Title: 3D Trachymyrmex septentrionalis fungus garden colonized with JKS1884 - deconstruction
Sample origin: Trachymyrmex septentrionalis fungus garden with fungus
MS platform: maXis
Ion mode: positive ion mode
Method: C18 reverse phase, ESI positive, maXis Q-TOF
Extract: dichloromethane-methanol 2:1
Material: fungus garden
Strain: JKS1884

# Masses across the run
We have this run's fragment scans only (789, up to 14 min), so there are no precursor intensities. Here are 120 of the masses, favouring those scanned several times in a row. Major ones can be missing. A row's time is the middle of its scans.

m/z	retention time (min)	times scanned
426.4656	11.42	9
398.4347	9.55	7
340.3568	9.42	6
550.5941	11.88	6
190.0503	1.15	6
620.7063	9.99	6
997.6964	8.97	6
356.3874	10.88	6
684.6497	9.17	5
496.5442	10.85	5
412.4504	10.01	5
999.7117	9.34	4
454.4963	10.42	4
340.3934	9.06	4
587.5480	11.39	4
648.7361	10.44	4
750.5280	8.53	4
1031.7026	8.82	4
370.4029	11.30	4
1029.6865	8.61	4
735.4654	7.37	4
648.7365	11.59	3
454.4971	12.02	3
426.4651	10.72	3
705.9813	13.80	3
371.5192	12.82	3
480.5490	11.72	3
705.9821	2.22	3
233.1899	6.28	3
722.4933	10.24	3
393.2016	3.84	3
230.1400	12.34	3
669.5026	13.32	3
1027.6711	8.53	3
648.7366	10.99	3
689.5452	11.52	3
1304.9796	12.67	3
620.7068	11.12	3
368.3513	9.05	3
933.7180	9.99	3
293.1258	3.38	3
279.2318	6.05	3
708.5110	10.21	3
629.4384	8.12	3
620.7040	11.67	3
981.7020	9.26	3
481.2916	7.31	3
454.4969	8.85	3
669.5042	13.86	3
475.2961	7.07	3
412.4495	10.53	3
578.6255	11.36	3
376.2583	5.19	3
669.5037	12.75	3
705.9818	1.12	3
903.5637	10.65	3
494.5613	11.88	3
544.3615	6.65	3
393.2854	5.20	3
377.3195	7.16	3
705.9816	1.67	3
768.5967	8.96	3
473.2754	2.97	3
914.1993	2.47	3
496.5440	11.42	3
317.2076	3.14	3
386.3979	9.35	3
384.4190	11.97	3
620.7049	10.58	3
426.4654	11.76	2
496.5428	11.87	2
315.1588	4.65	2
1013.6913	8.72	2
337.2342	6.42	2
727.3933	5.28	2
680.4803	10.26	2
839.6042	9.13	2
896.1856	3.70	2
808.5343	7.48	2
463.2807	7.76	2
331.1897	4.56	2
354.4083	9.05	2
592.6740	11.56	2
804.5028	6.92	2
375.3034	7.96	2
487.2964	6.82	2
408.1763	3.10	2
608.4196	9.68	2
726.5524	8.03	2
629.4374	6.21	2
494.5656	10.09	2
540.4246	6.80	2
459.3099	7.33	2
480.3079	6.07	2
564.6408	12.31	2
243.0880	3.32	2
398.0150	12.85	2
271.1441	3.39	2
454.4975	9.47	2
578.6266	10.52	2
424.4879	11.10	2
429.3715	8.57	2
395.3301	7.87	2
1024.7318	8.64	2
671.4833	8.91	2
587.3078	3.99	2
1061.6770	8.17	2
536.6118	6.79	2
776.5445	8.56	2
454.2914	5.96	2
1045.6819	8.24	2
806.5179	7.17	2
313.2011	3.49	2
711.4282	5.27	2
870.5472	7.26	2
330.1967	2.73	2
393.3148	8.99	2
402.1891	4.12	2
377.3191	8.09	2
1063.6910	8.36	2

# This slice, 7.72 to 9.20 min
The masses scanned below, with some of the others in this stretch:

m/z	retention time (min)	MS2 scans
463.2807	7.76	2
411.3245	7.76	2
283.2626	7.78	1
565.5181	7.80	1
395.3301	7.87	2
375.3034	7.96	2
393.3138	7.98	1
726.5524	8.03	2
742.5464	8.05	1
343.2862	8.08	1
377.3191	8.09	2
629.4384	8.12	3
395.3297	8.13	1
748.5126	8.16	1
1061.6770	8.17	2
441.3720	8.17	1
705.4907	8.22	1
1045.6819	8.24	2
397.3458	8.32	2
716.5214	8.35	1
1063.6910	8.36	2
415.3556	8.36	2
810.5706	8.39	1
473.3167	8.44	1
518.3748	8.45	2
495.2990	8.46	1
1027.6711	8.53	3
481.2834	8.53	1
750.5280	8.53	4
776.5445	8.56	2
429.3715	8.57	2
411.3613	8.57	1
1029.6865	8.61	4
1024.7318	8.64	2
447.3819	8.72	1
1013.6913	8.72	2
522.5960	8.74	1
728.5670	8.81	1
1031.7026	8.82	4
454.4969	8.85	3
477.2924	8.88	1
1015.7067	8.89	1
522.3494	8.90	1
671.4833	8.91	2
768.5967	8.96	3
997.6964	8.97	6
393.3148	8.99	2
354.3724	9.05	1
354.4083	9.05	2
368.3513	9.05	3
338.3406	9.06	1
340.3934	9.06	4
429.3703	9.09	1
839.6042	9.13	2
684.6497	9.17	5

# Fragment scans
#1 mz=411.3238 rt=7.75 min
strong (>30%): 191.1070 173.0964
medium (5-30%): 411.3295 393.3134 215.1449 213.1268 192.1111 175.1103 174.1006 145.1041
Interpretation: Ion formula C28H43O2+; adduct and structure open. A better scan would help confirm this.
Peak formulas, by exact mass:
  411.3295 = precursor
  213.1268 = C15H17O+ (loss of C13H26O)
  191.1070 = C12H15O2+
  173.0964 = C12H13O+

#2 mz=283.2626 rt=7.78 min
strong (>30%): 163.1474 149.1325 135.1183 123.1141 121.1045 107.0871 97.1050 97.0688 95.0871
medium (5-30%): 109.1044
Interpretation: Tentative composition C18H35O2+. A better scan would help confirm this. Much of the strong signal is not assigned to this ion.

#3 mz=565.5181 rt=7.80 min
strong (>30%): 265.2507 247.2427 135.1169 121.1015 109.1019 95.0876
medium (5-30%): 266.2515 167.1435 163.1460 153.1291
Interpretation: Ion formula C36H69O4+; adduct and structure open. A better scan would help confirm this.

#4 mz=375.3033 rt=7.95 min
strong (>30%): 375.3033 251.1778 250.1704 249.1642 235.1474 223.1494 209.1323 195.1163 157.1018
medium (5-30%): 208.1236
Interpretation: Tentative composition C28H39+. A better scan would help confirm this.
Peak formulas, by exact mass:
  375.3033 = precursor
  249.1642 = C19H21+ (loss of C9H18)
  235.1474 = C18H19+ (loss of C10H20)
  223.1494 = C17H19+ (loss of C11H20)
  209.1323 = C16H17+ (loss of C12H22)
  195.1163 = C15H15+ (loss of C13H24)
  157.1018 = C12H13+

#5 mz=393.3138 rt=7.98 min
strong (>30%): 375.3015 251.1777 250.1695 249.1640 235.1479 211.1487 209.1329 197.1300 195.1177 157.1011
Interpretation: Tentative composition C28H41O+.
Peak formulas, by exact mass:
  249.1640 = C19H21+ (loss of C9H20O)
  235.1479 = C18H19+ (loss of C10H22O)
  211.1487 = C16H19+ (loss of C12H22O)
  209.1329 = C16H17+ (loss of C12H24O)
  195.1177 = C15H15+ (loss of C13H26O)
  157.1011 = C12H13+

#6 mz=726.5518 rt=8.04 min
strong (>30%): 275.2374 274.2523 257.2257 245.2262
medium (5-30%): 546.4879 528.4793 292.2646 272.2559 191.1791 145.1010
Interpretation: Likely formula C41H75NO9 ([M+H]+, ion C41H76NO9+). Class: Sphingolipids.
Peak formulas, by exact mass:
  546.4879 = C35H64NO3+ (loss of C6H12O6)
  528.4793 = C35H62NO2+ (loss of C6H14O7)
  292.2646 = C19H34NO+
  275.2374 = C19H31O+
  274.2523 = C19H32N+
  257.2257 = C19H29+
  245.2262 = C18H29+
  191.1791 = C14H23+
  145.1010 = C11H13+

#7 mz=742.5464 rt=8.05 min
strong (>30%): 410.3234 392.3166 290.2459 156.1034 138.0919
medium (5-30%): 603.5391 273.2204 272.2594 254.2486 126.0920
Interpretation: A weak lead: HexCer 35:3;O4, C41H75NO10, [M+H]+. A better scan would help confirm this.
Peak formulas, by exact mass:
  603.5391 = C39H71O4+ (loss of C2H5NO6)
  392.3166 = C24H42NO3+
  273.2204 = C19H29O+
  272.2594 = C16H34NO2+
  254.2486 = C16H32NO+
  138.0919 = C8H12NO+
  126.0920 = C7H12NO+

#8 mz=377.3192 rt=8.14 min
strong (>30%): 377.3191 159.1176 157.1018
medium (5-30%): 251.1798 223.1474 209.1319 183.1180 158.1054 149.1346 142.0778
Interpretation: Tentative composition C28H41+.
Peak formulas, by exact mass:
  377.3191 = precursor
  251.1798 = C19H23+ (loss of C9H18)
  223.1474 = C17H19+ (loss of C11H22)
  209.1319 = C16H17+ (loss of C12H24)
  183.1180 = C14H15+ (loss of C14H26)
  159.1176 = C12H15+
  157.1018 = C12H13+
  142.0778 = C11H10+•

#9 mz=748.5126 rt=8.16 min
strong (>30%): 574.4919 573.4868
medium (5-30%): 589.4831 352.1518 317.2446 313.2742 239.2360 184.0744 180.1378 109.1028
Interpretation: Likely formula C39H74NO10P ([M+H]+, ion C39H75NO10P+). Class: Glycerophospholipids.
Peak formulas, by exact mass:
  589.4831 = C37H65O5+
  573.4868 = C37H65O4+
  352.1518 = C14H27NO7P+
  313.2742 = C19H37O3+
  184.0744 = C5H15NO4P+
  180.1378 = C11H18NO+

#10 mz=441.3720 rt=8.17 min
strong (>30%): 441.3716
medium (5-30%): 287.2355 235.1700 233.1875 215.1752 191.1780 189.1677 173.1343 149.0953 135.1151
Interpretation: Ion formula C30H49O2+; adduct and structure open. A better scan would help confirm this.

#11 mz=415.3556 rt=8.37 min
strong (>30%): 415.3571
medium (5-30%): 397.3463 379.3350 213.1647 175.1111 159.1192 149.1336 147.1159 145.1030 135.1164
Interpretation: Ion formula C28H47O2+; adduct and structure open. A better scan would help confirm this.

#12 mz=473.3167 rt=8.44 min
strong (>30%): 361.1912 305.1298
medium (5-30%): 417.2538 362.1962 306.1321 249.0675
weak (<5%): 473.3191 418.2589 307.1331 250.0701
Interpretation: Likely formula C29H45O3P ([M+H]+, ion C29H46O3P+).

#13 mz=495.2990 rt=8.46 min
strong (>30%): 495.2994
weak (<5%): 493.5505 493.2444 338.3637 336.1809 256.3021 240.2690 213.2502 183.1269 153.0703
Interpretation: Comes out with scan 12, and the two masses fit one molecule, C29H45O3P, as [M+H]+ there and [M+Na]+ here. The ion is then C29H45NaO3P+.

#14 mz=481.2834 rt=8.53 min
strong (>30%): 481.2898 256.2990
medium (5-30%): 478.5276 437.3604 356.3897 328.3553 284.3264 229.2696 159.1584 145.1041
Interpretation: Ion formula C28H43NaO3P+; adduct and structure open. This ion alone may not settle the call.

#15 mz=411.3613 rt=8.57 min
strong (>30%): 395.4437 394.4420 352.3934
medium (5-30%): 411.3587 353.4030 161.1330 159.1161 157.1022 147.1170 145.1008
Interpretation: Tentative composition C29H47O+. This ion alone may not settle the call. Much of the strong signal is not assigned to this ion.

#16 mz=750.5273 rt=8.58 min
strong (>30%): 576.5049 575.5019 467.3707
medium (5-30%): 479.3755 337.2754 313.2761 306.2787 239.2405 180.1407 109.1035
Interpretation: Ion formula C39H77NO10P+; adduct and structure open. Class: Glycerophospholipids. A better scan would help confirm this.
Peak formulas, by exact mass:
  575.5019 = C37H67O4+
  479.3755 = C29H51O5+
  337.2754 = C21H37O3+
  313.2761 = C22H35N+•
  306.2787 = C20H36NO+

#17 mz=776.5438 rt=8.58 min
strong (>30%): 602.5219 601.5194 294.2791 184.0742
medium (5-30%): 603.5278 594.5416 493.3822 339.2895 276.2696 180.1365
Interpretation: No annotation.

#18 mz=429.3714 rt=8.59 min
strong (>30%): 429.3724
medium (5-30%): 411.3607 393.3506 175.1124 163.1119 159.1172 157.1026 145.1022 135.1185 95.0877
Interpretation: Tentatively CCC(CCC(C)C1CCC2C3C(=O)C=C4CC(O)CCC4(C)C3CCC12C)C(C)C or a related isomer (C29H48O2, [M+H]+). Class: Steroids and steroid derivatives.
Peak formulas, by exact mass:
  429.3724 = precursor
  411.3607 = C29H47O+ (loss of H2O)
  393.3506 = C29H45+ (loss of 2 H2O)
  175.1124 = C12H15O+
  163.1119 = C11H15O+
  159.1172 = C12H15+
  145.1022 = C11H13+
Chance of each structure for C29H48O2 [M+H]+:
  0.24 CCC(CCC(C)C1CCC2C3C(=O)C=C4CC(O)CCC4(C)C3CCC12C)C(C)C
  0.10 6alpha-hydroxystigmast-4-en-3-one, CCC(CCC(C)C1CCC2C3CC(O)C4=CC(=O)CCC4(C)C3CCC12C)C(C)C
  0.05 CCC(CCC(C)C1CCC2C3C(C=O)=C4CC(O)CCC4(C)C3CCC12C)C(C)C
  0.61 not listed

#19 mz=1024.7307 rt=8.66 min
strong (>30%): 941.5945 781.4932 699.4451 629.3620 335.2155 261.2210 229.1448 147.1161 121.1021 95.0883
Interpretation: Low-mass fragments fit 121.1021 C9H13+.

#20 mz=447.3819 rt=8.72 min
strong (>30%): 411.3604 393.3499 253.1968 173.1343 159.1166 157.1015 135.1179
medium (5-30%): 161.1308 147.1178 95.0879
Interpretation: Tentative composition C29H51O3+. This ion alone may not settle the call.

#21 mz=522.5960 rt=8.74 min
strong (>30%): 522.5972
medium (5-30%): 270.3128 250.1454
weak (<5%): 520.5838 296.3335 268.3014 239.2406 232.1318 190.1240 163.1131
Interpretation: Tentative composition C36H76N+.

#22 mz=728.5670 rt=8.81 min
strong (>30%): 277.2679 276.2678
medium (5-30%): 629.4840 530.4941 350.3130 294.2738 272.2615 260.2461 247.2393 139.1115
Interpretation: Likely formula C41H77NO9 ([M+H]+, ion C41H78NO9+). A better scan would help confirm this.
Peak formulas, by exact mass:
  530.4941 = C35H64NO2+ (loss of C6H14O7)
  276.2678 = C19H34N+
  139.1115 = C9H15O+

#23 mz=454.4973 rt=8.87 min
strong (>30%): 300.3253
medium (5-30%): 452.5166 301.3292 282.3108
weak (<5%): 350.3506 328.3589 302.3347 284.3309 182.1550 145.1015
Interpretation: Tentative composition C30H64NO+.
Peak formulas, by exact mass:
  300.3253 = C19H42NO+ (loss of C11H22)

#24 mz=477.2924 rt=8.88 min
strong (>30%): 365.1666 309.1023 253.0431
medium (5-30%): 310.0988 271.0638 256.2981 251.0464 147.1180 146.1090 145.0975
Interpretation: Tentative composition C28H43FO3P+.
Peak formulas, by exact mass:
  365.1666 = C20H27FO3P+ (loss of C8H16)

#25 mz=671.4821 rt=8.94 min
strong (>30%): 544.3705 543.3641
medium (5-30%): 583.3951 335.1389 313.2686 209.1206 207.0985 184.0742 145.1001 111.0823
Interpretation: Unknown.

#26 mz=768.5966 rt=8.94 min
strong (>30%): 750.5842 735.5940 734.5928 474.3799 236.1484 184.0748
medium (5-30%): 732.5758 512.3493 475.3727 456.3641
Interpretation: Neutral losses: 2 H2O to 732.5758.

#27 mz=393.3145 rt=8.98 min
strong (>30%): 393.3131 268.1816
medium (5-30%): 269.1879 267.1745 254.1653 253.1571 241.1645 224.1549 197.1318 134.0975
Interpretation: Tentative composition C28H41O+. A better scan would help confirm this.
Peak formulas, by exact mass:
  393.3131 = precursor
  268.1816 = C19H24O+•
  267.1745 = C19H23O+ (loss of C9H18)
  197.1318 = C15H17+ (loss of C13H24O)
Chance of each structure:
  0.16 1alpha,25-dihydroxyvitamin D2, C=C1C(=CC=C2CCCC3(C)C2CCC3C(C)C=CC(C)C(C)(C)O)CC(O)CC1O as [M+H-2H2O]+
  0.05 ergosta-7,9(11),22-trien-3beta,5beta,6beta-triol, CC(C)C(C)C=CC(C)C1CCC2C3=CC(O)C4(O)CC(O)CCC4(C)C3=CCC21C as [M+H-2H2O]+
  0.04 C=C(C=CC(C)C1CCC2C3=CC=C4CCCCC4(C)C3CCC21C)C(C)C=O as [M+H]+
  0.75 not listed

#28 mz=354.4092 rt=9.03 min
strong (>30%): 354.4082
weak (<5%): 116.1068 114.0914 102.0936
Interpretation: Tentative composition C24H52N+.

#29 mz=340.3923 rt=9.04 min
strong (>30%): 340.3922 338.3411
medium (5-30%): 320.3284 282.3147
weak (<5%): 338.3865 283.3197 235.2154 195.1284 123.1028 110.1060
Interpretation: Tentative composition C23H50N+. A better scan would help confirm this.

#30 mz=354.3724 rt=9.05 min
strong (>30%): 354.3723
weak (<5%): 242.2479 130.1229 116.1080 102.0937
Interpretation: Likely formula C23H47NO ([M+H]+, ion C23H48NO+).

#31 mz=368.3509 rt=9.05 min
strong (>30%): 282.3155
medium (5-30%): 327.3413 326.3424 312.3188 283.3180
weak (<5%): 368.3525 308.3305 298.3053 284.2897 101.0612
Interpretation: Tentative composition C23H46NO2+. A better scan would help confirm this.
Peak formulas, by exact mass:
  368.3525 = precursor
  326.3424 = C21H44NO+ (loss of C2H2O)
  282.3155 = C19H40N+ (loss of C4H6O2)

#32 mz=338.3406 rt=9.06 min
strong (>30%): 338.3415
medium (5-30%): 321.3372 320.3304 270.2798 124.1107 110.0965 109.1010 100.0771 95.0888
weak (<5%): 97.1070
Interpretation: Ion formula C22H44NO+; adduct and structure open. A better scan would help confirm this.

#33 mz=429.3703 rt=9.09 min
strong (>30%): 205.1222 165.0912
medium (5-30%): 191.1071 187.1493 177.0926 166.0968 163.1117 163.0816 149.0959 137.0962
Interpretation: Tentative composition C29H49O2+.
Peak formulas, by exact mass:
  205.1222 = C13H17O2+
  191.1071 = C12H15O2+
  187.1493 = C14H19+
  165.0912 = C10H13O2+
  163.1117 = C11H15O+
  149.0959 = C10H13O+
  137.0962 = C9H13O+

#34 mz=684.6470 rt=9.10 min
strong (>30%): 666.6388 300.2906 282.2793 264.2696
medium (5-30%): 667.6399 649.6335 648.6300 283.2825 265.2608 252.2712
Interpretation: Neutral losses: H2O to 666.6388, 2 H2O to 648.6300. Ranked ion formulas (unconfirmed): C42H86NO5+, score 0.91. If right, neutral C42H85NO5, [M+H]+. Assuming C42H86NO5+: fragment formulas: 666.6388 C42H84NO4+, 648.6300 C42H82NO3+, 300.2906 C18H38NO2+, 282.2793 C18H36NO+, 264.2696 C18H34N+.

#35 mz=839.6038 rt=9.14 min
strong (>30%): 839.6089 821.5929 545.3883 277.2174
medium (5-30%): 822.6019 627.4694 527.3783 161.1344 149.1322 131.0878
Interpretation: Neutral losses: H2O to 821.5929. Low-mass fragments fit 149.1322 C11H17+.

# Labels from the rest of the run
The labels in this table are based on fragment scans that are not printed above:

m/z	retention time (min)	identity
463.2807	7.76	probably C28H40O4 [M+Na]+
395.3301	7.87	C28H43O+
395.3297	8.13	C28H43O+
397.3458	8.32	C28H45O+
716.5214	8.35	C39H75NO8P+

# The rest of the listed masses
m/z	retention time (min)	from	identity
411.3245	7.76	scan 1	probably C28H43O2+
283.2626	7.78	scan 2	tentatively C18H35O2+ (the spectrum may be mixed)
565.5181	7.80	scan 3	probably C36H69O4+
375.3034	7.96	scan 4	tentatively C28H39+
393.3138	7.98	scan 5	tentatively C28H41O+
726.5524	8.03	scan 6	probably C41H75NO9 [M+H]+
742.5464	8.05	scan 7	tentatively HexCer 35:3;O4, C41H75NO10 [M+H]+
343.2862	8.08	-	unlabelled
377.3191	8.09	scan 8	tentatively C28H41+
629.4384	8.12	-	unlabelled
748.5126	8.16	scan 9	probably C39H74NO10P [M+H]+
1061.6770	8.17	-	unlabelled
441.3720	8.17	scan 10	probably C30H49O2+
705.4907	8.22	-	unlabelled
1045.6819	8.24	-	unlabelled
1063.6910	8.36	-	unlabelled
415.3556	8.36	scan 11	probably C28H47O2+
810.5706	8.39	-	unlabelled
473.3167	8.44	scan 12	probably C29H45O3P [M+H]+
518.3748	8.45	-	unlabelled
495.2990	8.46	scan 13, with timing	probably [M+Na]+ of the molecule that gives 473.3167 (C29H45O3P)
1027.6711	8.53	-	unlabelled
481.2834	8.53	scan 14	probably C28H43NaO3P+
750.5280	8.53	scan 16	probably C39H77NO10P+
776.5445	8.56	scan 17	unlabelled
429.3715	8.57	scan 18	tentatively CCC(CCC(C)C1CCC2C3C(=O)C=C4CC(O)CCC4(C)C3CCC12C)C(C)C or an isomer, C29H48O2 [M+H]+
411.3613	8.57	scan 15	tentatively C29H47O+ (the spectrum may be mixed)
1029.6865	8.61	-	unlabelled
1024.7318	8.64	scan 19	unlabelled
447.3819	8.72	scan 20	tentatively C29H51O3+
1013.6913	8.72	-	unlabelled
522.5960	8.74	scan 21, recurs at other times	tentatively C36H76N+ (perhaps background, or a peak's tail)
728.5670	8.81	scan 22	probably C41H77NO9 [M+H]+
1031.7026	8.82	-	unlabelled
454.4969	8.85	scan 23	tentatively C30H64NO+
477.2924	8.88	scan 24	tentatively C28H43FO3P+
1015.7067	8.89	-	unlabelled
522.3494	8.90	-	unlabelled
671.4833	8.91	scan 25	unlabelled
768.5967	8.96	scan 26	unlabelled
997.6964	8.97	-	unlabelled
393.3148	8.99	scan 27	tentatively C28H41O+
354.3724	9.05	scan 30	probably C23H47NO [M+H]+
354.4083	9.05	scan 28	tentatively C24H52N+
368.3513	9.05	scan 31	tentatively C23H46NO2+
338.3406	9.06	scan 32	probably C22H44NO+
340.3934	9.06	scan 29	tentatively C23H50N+
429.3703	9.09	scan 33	tentatively C29H49O2+
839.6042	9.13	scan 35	unlabelled
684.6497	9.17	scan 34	unlabelled

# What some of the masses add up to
- At 8.44 min, 2 masses probably come from one molecule, C29H45O3P: 473.3167 [M+H]+ and 495.2990 [M+Na]+.